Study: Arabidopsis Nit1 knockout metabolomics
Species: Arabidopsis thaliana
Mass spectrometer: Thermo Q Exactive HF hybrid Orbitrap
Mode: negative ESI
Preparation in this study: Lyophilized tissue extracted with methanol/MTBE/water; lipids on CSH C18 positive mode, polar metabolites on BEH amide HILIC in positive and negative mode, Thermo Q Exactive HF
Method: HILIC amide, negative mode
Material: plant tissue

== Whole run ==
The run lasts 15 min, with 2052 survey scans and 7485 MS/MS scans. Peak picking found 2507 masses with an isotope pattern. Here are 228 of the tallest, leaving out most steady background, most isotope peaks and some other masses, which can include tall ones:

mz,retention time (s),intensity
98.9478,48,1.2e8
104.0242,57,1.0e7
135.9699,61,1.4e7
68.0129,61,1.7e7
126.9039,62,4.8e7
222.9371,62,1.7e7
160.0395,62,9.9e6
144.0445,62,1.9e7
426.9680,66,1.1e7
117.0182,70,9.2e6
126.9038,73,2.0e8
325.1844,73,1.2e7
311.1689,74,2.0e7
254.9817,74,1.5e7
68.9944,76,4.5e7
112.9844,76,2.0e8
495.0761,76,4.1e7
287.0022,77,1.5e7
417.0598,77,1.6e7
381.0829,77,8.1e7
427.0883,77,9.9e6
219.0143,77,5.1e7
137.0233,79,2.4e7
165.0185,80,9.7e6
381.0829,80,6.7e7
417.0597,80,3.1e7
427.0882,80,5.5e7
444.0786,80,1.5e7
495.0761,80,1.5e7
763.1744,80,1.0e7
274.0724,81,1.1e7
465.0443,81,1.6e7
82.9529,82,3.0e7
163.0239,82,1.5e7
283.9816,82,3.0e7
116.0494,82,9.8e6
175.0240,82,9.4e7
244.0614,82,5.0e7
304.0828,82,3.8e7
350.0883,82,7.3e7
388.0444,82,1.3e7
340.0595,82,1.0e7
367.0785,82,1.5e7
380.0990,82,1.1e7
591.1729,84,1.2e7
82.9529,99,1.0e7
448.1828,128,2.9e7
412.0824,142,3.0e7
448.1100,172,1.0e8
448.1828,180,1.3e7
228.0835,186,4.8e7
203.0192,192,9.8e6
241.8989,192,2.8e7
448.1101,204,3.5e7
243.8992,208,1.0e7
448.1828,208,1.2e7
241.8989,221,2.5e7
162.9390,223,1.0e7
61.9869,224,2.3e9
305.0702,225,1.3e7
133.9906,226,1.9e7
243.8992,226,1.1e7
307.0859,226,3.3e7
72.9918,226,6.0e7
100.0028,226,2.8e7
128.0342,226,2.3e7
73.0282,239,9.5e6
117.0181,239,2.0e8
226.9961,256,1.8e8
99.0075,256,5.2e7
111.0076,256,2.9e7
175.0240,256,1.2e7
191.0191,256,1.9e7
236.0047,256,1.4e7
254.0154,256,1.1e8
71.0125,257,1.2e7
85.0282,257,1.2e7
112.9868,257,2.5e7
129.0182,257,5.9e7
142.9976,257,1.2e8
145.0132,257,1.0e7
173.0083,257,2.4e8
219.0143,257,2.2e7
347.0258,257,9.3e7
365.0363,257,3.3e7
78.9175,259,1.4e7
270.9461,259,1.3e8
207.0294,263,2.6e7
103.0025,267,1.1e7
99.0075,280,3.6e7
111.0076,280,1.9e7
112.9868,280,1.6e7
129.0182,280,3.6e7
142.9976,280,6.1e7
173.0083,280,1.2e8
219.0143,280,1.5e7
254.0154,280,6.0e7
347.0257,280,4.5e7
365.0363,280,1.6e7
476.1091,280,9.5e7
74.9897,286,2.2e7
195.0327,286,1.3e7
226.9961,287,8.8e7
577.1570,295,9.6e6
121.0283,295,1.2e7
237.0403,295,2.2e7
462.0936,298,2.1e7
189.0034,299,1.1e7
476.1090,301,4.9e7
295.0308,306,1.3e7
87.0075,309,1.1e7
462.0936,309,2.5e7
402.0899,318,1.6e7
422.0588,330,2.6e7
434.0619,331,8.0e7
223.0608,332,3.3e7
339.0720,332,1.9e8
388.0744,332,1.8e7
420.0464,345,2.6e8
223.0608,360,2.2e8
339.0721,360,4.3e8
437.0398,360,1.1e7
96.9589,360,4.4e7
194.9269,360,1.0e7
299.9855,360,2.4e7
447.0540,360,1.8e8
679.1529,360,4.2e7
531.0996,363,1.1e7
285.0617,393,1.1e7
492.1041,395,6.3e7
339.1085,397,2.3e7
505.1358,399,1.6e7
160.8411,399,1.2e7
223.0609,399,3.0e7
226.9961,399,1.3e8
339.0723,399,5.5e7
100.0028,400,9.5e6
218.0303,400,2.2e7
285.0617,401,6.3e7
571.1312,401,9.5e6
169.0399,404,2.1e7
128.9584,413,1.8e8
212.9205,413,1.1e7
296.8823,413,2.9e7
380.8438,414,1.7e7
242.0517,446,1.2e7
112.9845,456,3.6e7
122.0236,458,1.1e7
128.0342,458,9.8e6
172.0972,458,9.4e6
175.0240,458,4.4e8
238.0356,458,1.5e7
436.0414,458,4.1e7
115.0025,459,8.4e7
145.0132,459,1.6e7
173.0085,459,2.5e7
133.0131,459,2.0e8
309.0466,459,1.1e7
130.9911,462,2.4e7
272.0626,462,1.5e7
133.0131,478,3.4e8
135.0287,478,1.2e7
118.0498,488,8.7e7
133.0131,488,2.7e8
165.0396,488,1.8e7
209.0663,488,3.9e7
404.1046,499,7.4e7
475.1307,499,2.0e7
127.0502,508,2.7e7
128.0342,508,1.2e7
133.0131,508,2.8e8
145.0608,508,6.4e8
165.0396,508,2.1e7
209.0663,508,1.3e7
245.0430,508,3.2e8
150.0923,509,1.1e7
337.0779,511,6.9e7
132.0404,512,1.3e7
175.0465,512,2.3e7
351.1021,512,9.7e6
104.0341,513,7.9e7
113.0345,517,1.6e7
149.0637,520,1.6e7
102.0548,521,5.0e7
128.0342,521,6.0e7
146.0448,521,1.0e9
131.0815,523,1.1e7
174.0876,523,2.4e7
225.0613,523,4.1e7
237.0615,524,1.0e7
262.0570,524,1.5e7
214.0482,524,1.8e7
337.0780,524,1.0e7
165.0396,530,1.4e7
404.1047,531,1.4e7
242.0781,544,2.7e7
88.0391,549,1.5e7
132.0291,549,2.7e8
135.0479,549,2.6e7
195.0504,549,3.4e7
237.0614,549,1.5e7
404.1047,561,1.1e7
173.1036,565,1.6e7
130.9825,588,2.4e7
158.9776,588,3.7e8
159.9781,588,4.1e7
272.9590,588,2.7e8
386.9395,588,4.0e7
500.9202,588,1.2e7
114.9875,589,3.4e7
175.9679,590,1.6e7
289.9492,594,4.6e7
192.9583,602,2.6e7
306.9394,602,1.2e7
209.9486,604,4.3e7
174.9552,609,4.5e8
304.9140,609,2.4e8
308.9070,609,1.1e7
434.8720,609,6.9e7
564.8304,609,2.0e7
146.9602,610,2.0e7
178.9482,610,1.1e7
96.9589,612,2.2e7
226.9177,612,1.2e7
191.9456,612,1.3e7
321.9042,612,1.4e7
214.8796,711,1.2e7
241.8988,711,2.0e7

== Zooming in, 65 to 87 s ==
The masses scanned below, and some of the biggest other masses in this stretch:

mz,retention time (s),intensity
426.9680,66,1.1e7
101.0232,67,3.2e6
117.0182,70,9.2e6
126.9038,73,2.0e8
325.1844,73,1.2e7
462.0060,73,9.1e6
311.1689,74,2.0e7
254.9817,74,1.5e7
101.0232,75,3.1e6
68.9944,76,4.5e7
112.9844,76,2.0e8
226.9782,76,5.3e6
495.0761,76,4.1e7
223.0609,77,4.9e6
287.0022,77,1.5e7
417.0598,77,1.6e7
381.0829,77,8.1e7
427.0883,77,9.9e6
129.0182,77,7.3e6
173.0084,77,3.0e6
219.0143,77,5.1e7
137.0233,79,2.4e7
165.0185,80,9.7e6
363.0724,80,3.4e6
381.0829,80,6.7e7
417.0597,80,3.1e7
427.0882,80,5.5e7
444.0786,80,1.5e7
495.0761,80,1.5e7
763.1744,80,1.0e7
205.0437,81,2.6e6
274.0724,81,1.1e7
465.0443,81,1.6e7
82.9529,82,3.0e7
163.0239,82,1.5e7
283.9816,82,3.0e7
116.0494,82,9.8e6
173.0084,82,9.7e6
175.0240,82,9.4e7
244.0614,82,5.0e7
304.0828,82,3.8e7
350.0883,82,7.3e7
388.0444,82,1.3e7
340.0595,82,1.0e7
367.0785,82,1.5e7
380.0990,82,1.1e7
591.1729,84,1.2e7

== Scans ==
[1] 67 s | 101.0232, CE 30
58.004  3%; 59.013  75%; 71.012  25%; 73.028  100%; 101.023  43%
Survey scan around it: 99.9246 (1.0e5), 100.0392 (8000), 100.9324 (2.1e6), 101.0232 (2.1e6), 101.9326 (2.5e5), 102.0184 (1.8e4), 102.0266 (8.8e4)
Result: The ion is C4H5O3-.
Peak assignments: 101.023 C4H5O3- (precursor); 73.028 C3H5O2-; 71.012 C3H3O2-; 59.013 C2H3O2-

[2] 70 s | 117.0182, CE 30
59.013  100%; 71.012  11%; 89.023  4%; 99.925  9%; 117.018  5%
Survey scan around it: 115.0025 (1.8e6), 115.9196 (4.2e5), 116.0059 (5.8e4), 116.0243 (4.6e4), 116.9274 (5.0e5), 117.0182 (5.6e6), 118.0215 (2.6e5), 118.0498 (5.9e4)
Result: The ion is C4H5O4-.
Peak assignments: 117.018 C4H5O4- (precursor); 71.012 C3H3O2-; 59.013 C2H3O2-

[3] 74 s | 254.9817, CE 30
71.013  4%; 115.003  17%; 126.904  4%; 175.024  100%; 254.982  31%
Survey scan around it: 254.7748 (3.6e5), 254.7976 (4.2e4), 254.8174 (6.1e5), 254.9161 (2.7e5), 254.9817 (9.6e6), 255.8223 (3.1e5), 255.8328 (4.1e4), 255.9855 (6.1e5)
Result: C6H7O9S-; most likely C6H8O9S as [M-H]-. No structure assigned.
Candidates for C6H8O9S [M-H]-, with the chance of each: ascorbic acid 2-sulfate, O=C1OC(C(O)CO)C(O)=C1OS(=O)(=O)O: 0.26; Ascorbic acid 3-sulfate, O=C1OC(C(O)CO)C(OS(=O)(=O)O)=C1O: 0.08; something else: 0.66
Peak assignments: 254.982 C6H7O9S- (precursor); 175.024 C6H7O6-; 115.003 C4H3O4-; 71.013 C3H3O2-

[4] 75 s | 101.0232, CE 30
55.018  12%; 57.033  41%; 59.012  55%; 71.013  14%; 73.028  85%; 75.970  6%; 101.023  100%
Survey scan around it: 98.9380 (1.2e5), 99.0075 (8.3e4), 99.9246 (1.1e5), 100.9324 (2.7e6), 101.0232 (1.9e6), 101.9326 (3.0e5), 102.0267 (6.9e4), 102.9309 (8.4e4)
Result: The ion is C4H5O3-.
Peak assignments: 101.023 C4H5O3- (precursor); 73.028 C3H5O2-; 71.013 C3H3O2-; 59.012 C2H3O2-; 57.033 C3H5O-; 55.018 C3H3O-

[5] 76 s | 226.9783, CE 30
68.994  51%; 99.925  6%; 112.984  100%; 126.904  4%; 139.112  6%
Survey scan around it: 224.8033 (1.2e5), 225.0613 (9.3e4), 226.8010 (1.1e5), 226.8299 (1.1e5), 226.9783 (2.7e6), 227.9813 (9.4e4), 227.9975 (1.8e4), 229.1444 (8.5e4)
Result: The ion is C4HF6O4-.
Peak assignments: 112.984 C2F3O2-; 68.994 CF3-

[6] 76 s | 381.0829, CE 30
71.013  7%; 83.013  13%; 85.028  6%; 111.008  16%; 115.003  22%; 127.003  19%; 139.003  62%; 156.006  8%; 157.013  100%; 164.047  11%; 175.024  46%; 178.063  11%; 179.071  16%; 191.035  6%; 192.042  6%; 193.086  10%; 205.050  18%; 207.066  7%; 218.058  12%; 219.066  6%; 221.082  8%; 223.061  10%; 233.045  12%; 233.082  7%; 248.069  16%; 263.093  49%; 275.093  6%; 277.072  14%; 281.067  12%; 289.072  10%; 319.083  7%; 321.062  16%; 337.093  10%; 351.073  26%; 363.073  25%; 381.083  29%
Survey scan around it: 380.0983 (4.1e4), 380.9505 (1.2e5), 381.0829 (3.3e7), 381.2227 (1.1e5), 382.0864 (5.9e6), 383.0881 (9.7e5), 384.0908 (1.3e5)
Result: The ion is C17H17O10-.
Peak assignments: 381.083 C17H17O10- (precursor); 193.086 C11H13O3-; 179.071 C10H11O3-; 178.063 C10H10O3-•; 175.024 C6H7O6-; 164.047 C9H8O3-•; 157.013 C6H5O5-; 127.003 C5H3O4-; 115.003 C4H3O4-; 111.008 C5H3O3-; 85.028 C4H5O2-; 83.013 C4H3O2-; 71.013 C3H3O2-

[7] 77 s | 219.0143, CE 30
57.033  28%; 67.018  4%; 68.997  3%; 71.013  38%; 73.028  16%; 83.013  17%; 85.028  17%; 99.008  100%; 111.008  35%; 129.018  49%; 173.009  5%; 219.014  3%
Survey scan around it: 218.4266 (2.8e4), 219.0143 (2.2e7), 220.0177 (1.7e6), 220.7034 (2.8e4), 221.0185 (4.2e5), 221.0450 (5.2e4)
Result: The ion is C7H7O8-.
Peak assignments: 219.014 C7H7O8- (precursor); 129.018 C5H5O4-; 111.008 C5H3O3-; 99.008 C4H3O3-; 85.028 C4H5O2-; 83.013 C4H3O2-; 73.028 C3H5O2-; 71.013 C3H3O2-; 57.033 C3H5O-

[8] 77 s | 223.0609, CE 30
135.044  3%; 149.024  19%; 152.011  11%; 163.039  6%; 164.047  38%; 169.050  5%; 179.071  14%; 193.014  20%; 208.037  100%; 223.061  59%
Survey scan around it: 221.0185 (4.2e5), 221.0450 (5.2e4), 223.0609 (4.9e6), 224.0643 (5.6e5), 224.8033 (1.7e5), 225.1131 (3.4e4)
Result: Sinapic acid, C11H12O5, [M-H]-, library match (level 2). SMILES C(=O)(O)C=Cc1cc(OC)c(O)c(OC)c1. Belongs to Cinnamic acids and derivatives.
Peak assignments: 223.061 C11H11O5- (precursor); 193.014 C9H5O5-; 179.071 C10H11O3-; 169.050 C8H9O4-; 164.047 C9H8O3-•; 163.039 C9H7O3- coumarate; 152.011 C7H4O4-•; 149.024 C8H5O3-; 135.044 C8H7O2-

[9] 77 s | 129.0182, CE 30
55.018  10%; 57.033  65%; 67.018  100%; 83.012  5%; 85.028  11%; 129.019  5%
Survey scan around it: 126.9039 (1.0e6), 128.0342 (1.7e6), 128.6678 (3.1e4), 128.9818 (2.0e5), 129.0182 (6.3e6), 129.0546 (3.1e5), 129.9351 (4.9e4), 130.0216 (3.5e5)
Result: The ion is C5H5O4-.
Peak assignments: 129.019 C5H5O4- (precursor); 85.028 C4H5O2-; 83.012 C4H3O2-; 67.018 C4H3O-; 57.033 C3H5O-; 55.018 C3H3O-

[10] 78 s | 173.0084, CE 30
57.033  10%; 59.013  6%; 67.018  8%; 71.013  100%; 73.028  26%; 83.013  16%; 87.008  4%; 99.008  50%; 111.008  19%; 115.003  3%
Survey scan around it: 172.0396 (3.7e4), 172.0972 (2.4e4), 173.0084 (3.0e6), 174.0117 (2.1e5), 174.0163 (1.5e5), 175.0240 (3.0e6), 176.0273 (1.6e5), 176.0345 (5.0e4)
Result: C6H5O6-; most likely C6H6O6 as [M-H]-. No structure assigned.
Peak assignments: 111.008 C5H3O3-; 99.008 C4H3O3-; 87.008 C3H3O3-; 83.013 C4H3O2-; 73.028 C3H5O2-; 71.013 C3H3O2-; 67.018 C4H3O-; 59.013 C2H3O2-; 57.033 C3H5O-

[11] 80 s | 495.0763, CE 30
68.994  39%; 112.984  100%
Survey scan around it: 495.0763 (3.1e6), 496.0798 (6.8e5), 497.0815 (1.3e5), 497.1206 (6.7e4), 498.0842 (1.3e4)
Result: C19H18F3O12-; most likely C17H18O10 as [M+CF3COO]-. No structure assigned. Another ion of the same compound would help confirm this.
Peak assignments: 112.984 C2F3O2-; 68.994 CF3-

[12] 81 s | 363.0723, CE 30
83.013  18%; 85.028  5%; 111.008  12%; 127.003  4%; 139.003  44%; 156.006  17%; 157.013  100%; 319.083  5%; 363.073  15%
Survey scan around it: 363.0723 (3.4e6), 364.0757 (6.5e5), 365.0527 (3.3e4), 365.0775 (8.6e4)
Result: C17H15O9-; most likely C17H16O9 as [M-H]-. No structure assigned. Likely class: Cinnamic acids and derivatives.
Candidates for C17H16O9 [M-H]-, with the chance of each: COc1cc(C=CC(=O)Oc2cc(O)c(O)c(O)c2O)cc(OC)c1O (in silico): 0.07; COc1cc(C=CC(=O)Oc2c(O)cc(O)c(O)c2O)cc(OC)c1O (in silico): 0.06; COc1cc(C=CC(=O)Oc2coc(CO)c(O)c2=O)cc(OC)c1O (in silico): 0.04; something else: 0.83
Peak assignments: 363.073 C17H15O9- (precursor); 157.013 C6H5O5-; 156.006 C6H4O5-•; 111.008 C5H3O3-; 85.028 C4H5O2-; 83.013 C4H3O2-

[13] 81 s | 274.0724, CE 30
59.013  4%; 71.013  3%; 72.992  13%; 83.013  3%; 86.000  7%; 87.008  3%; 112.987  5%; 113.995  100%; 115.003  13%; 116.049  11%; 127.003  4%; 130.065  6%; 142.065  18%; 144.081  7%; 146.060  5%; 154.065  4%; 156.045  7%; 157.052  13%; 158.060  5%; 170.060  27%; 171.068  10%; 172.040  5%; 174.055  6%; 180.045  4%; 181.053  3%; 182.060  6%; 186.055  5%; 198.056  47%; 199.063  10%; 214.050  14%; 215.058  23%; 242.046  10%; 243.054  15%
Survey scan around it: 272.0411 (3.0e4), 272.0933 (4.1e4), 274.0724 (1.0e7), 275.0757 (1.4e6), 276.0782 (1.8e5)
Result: The ion is C14H12NO5-.
Peak assignments: 214.050 C12H8NO3-; 199.063 C12H9NO2-•; 198.056 C12H8NO2-; 186.055 C11H8NO2-; 182.060 C12H8NO-; 174.055 C10H8NO2-; 170.060 C11H8NO-; 158.060 C10H8NO-; 157.052 C10H7NO-•; 156.045 C10H6NO-; 154.065 C11H8N-; 146.060 C9H8NO-; 144.081 C10H10N-; 142.065 C10H8N-; 130.065 C9H8N-; 116.049 C8H6N-; 115.003 C4H3O4-; 113.995 C4H2O4-•; 112.987 C4HO4-; 72.992 C2HO3-; 59.013 C2H3O2-

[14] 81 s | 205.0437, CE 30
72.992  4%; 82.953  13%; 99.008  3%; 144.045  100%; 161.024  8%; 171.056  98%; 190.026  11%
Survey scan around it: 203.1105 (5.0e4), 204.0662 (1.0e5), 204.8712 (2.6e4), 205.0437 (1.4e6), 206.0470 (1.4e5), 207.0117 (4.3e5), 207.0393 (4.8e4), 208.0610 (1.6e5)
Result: Ranked ion formulas (unconfirmed): C10H9N2OS- 0.93. The first would be C10H10N2OS as [M-H]-. If C10H9N2OS-: peaks explained: 171.056 C10H7N2O-, 144.045 C9H6NO-.

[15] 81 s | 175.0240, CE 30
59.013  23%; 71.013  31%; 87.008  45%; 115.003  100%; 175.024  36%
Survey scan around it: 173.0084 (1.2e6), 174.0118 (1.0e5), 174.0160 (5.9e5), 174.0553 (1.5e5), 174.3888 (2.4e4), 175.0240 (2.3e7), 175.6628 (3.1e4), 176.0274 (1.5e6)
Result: [M-H]- of Ascorbic acid (C6H8O6); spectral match. C(O)C(O)C1OC(=O)C(O)=C1O The spectrum does not separate it from OCC(O)c1oc(O)c(O)c1O. Compound class: Organoheterocyclic compounds > Dihydrofurans.
Peak assignments: 175.024 C6H7O6- (precursor); 115.003 C4H3O4-; 87.008 C3H3O3-; 71.013 C3H3O2-; 59.013 C2H3O2-

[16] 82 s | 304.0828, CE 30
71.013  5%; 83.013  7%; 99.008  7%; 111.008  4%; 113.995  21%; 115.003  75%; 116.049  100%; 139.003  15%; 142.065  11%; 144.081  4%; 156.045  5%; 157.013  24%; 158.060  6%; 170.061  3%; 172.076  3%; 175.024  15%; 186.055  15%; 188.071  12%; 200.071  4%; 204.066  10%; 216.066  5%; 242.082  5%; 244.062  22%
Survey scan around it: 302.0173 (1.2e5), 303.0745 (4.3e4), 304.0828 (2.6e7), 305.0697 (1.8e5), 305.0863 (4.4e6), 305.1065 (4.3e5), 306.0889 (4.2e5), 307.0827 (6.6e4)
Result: The ion is C15H14NO6-. Likely class: Indoles and derivatives.
Peak assignments: 200.071 C12H10NO2-; 186.055 C11H8NO2-; 175.024 C6H7O6-; 158.060 C10H8NO-; 157.013 C6H5O5-; 156.045 C10H6NO-; 144.081 C10H10N-; 142.065 C10H8N-; 116.049 C8H6N-; 115.003 C4H3O4-; 113.995 C4H2O4-•; 111.008 C5H3O3-; 99.008 C4H3O3-; 83.013 C4H3O2-; 71.013 C3H3O2-

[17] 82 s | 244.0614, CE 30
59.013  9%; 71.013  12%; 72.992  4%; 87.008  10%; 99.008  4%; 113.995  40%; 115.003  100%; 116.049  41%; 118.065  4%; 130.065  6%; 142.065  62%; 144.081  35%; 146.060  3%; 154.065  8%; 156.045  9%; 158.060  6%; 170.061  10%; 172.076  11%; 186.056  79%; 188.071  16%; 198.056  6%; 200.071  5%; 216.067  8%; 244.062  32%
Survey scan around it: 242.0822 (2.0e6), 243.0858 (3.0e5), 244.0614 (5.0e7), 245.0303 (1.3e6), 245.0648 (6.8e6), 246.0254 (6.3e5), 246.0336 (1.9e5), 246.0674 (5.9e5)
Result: The ion is C13H10NO4-. Likely class: Indoles and derivatives.
Peak assignments: 244.062 C13H10NO4- (precursor); 200.071 C12H10NO2-; 198.056 C12H8NO2-; 188.071 C11H10NO2-; 186.056 C11H8NO2-; 172.076 C11H10NO-; 170.061 C11H8NO-; 158.060 C10H8NO-; 156.045 C10H6NO-; 154.065 C11H8N-; 144.081 C10H10N-; 142.065 C10H8N-; 130.065 C9H8N-; 116.049 C8H6N-; 115.003 C4H3O4-; 113.995 C4H2O4-•; 99.008 C4H3O3-; 87.008 C3H3O3-; 71.013 C3H3O2-; 59.013 C2H3O2-

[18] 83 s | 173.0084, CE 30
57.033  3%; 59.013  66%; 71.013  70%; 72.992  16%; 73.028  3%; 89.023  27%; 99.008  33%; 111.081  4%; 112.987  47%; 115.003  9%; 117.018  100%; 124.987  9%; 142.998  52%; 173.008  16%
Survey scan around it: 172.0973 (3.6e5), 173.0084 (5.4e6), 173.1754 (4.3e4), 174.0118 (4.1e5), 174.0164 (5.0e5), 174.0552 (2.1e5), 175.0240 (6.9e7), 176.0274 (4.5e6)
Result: The ion is C6H5O6-.
Peak assignments: 173.008 C6H5O6- (precursor); 142.998 C5H3O5-; 117.018 C4H5O4-; 115.003 C4H3O4-; 112.987 C4HO4-; 99.008 C4H3O3-; 89.023 C3H5O3-; 72.992 C2HO3-; 71.013 C3H3O2-; 59.013 C2H3O2-

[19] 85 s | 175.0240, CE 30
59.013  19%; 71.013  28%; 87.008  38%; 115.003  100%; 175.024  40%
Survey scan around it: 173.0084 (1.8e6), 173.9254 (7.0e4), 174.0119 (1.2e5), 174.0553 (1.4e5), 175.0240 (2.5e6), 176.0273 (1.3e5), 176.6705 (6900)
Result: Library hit: Ascorbic acid; C6H8O6; [M-H]-; O=C1OC(C(O)CO)C(O)=C1O. Alternative with the same formula: OCC(O)c1oc(O)c(O)c1O. Belongs to Organoheterocyclic compounds > Dihydrofurans.
Peak assignments: 175.024 C6H7O6- (precursor); 115.003 C4H3O4-; 87.008 C3H3O3-; 71.013 C3H3O2-; 59.013 C2H3O2-

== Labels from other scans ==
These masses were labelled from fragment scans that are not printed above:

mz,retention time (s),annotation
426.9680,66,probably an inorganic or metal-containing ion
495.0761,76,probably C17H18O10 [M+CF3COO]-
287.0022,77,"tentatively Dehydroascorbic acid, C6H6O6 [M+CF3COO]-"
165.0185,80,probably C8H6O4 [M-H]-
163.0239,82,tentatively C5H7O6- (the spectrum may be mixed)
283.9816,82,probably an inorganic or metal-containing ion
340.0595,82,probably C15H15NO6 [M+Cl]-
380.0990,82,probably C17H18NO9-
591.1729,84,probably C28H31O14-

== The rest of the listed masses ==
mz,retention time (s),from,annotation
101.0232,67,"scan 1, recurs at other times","C4H5O3- (perhaps background, or a peak's tail)"
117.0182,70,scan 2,C4H5O4-
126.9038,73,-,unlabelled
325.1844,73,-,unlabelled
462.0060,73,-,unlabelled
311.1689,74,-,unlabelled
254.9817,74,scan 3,probably C6H8O9S [M-H]-
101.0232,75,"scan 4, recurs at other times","C4H5O3- (perhaps background, or a peak's tail)"
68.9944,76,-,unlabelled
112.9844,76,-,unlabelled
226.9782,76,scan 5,C4HF6O4-
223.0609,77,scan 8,"putatively Sinapic acid, C11H12O5 [M-H]-"
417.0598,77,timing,probably [M+Cl]- of the molecule that gives 495.0761 (C17H18O10)
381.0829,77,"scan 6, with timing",probably [M-H]- of the molecule that gives 495.0761 (C17H18O10)
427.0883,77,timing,probably [M+HCOO]- of the molecule that gives 495.0761 (C17H18O10)
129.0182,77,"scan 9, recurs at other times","C5H5O4- (perhaps background, or a peak's tail)"
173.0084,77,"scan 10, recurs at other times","probably C6H6O6 [M-H]- (perhaps background, or a peak's tail)"
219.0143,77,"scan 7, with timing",probably [M+HCOO]- of the molecule that gives 287.0022 (tentatively Dehydroascorbic acid)
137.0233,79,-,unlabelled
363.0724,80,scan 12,probably C17H16O9 [M-H]-
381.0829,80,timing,probably [M-H]- of the molecule that gives 495.0761 (C17H18O10)
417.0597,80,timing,probably [M+Cl]- of the molecule that gives 495.0761 (C17H18O10)
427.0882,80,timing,probably [M+HCOO]- of the molecule that gives 495.0761 (C17H18O10)
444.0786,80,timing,probably [M+NO3]- of the molecule that gives 495.0761 (C17H18O10)
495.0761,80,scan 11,probably C17H18O10 [M+CF3COO]-
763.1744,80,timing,probably [2M-H]- of the molecule that gives 495.0761 (C17H18O10)
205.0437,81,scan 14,unlabelled
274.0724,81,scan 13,C14H12NO5-
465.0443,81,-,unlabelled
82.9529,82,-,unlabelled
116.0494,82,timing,probably an in-source fragment of the molecule that gives 244.0614 (C13H10NO4-)
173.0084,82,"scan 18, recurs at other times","C6H5O6- (perhaps background, or a peak's tail)"
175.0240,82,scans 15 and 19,"putatively Ascorbic acid or an isomer, C6H8O6 [M-H]-"
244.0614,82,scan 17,C13H10NO4-
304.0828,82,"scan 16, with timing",probably [M-H]- of the molecule that gives 340.0595 (C15H15NO6)
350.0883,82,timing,probably [M+HCOO]- of the molecule that gives 340.0595 (C15H15NO6)
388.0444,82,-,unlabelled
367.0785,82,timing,probably [M+NO3]- of the molecule that gives 340.0595 (C15H15NO6)

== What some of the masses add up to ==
- At 76 s, 4 masses probably come from one molecule, C17H18O10: 495.0761 [M+CF3COO]-, 381.0829 [M-H]-, 427.0883 [M+HCOO]- and 417.0598 [M+Cl]-.
- At 77 s, 2 masses probably come from one molecule, tentatively Dehydroascorbic acid (C6H6O6): 287.0022 [M+CF3COO]- and 219.0143 [M+HCOO]-.
- At 80 s, 6 masses probably come from one molecule, C17H18O10: 495.0761 [M+CF3COO]-, 381.0829 [M-H]-, 427.0882 [M+HCOO]-, 417.0597 [M+Cl]-, 444.0786 [M+NO3]- and 763.1744 [2M-H]-.
- At 82 s, 4 masses probably come from one molecule, C15H15NO6: 340.0595 [M+Cl]-, 304.0828 [M-H]-, 350.0883 [M+HCOO]- and 367.0785 [M+NO3]-.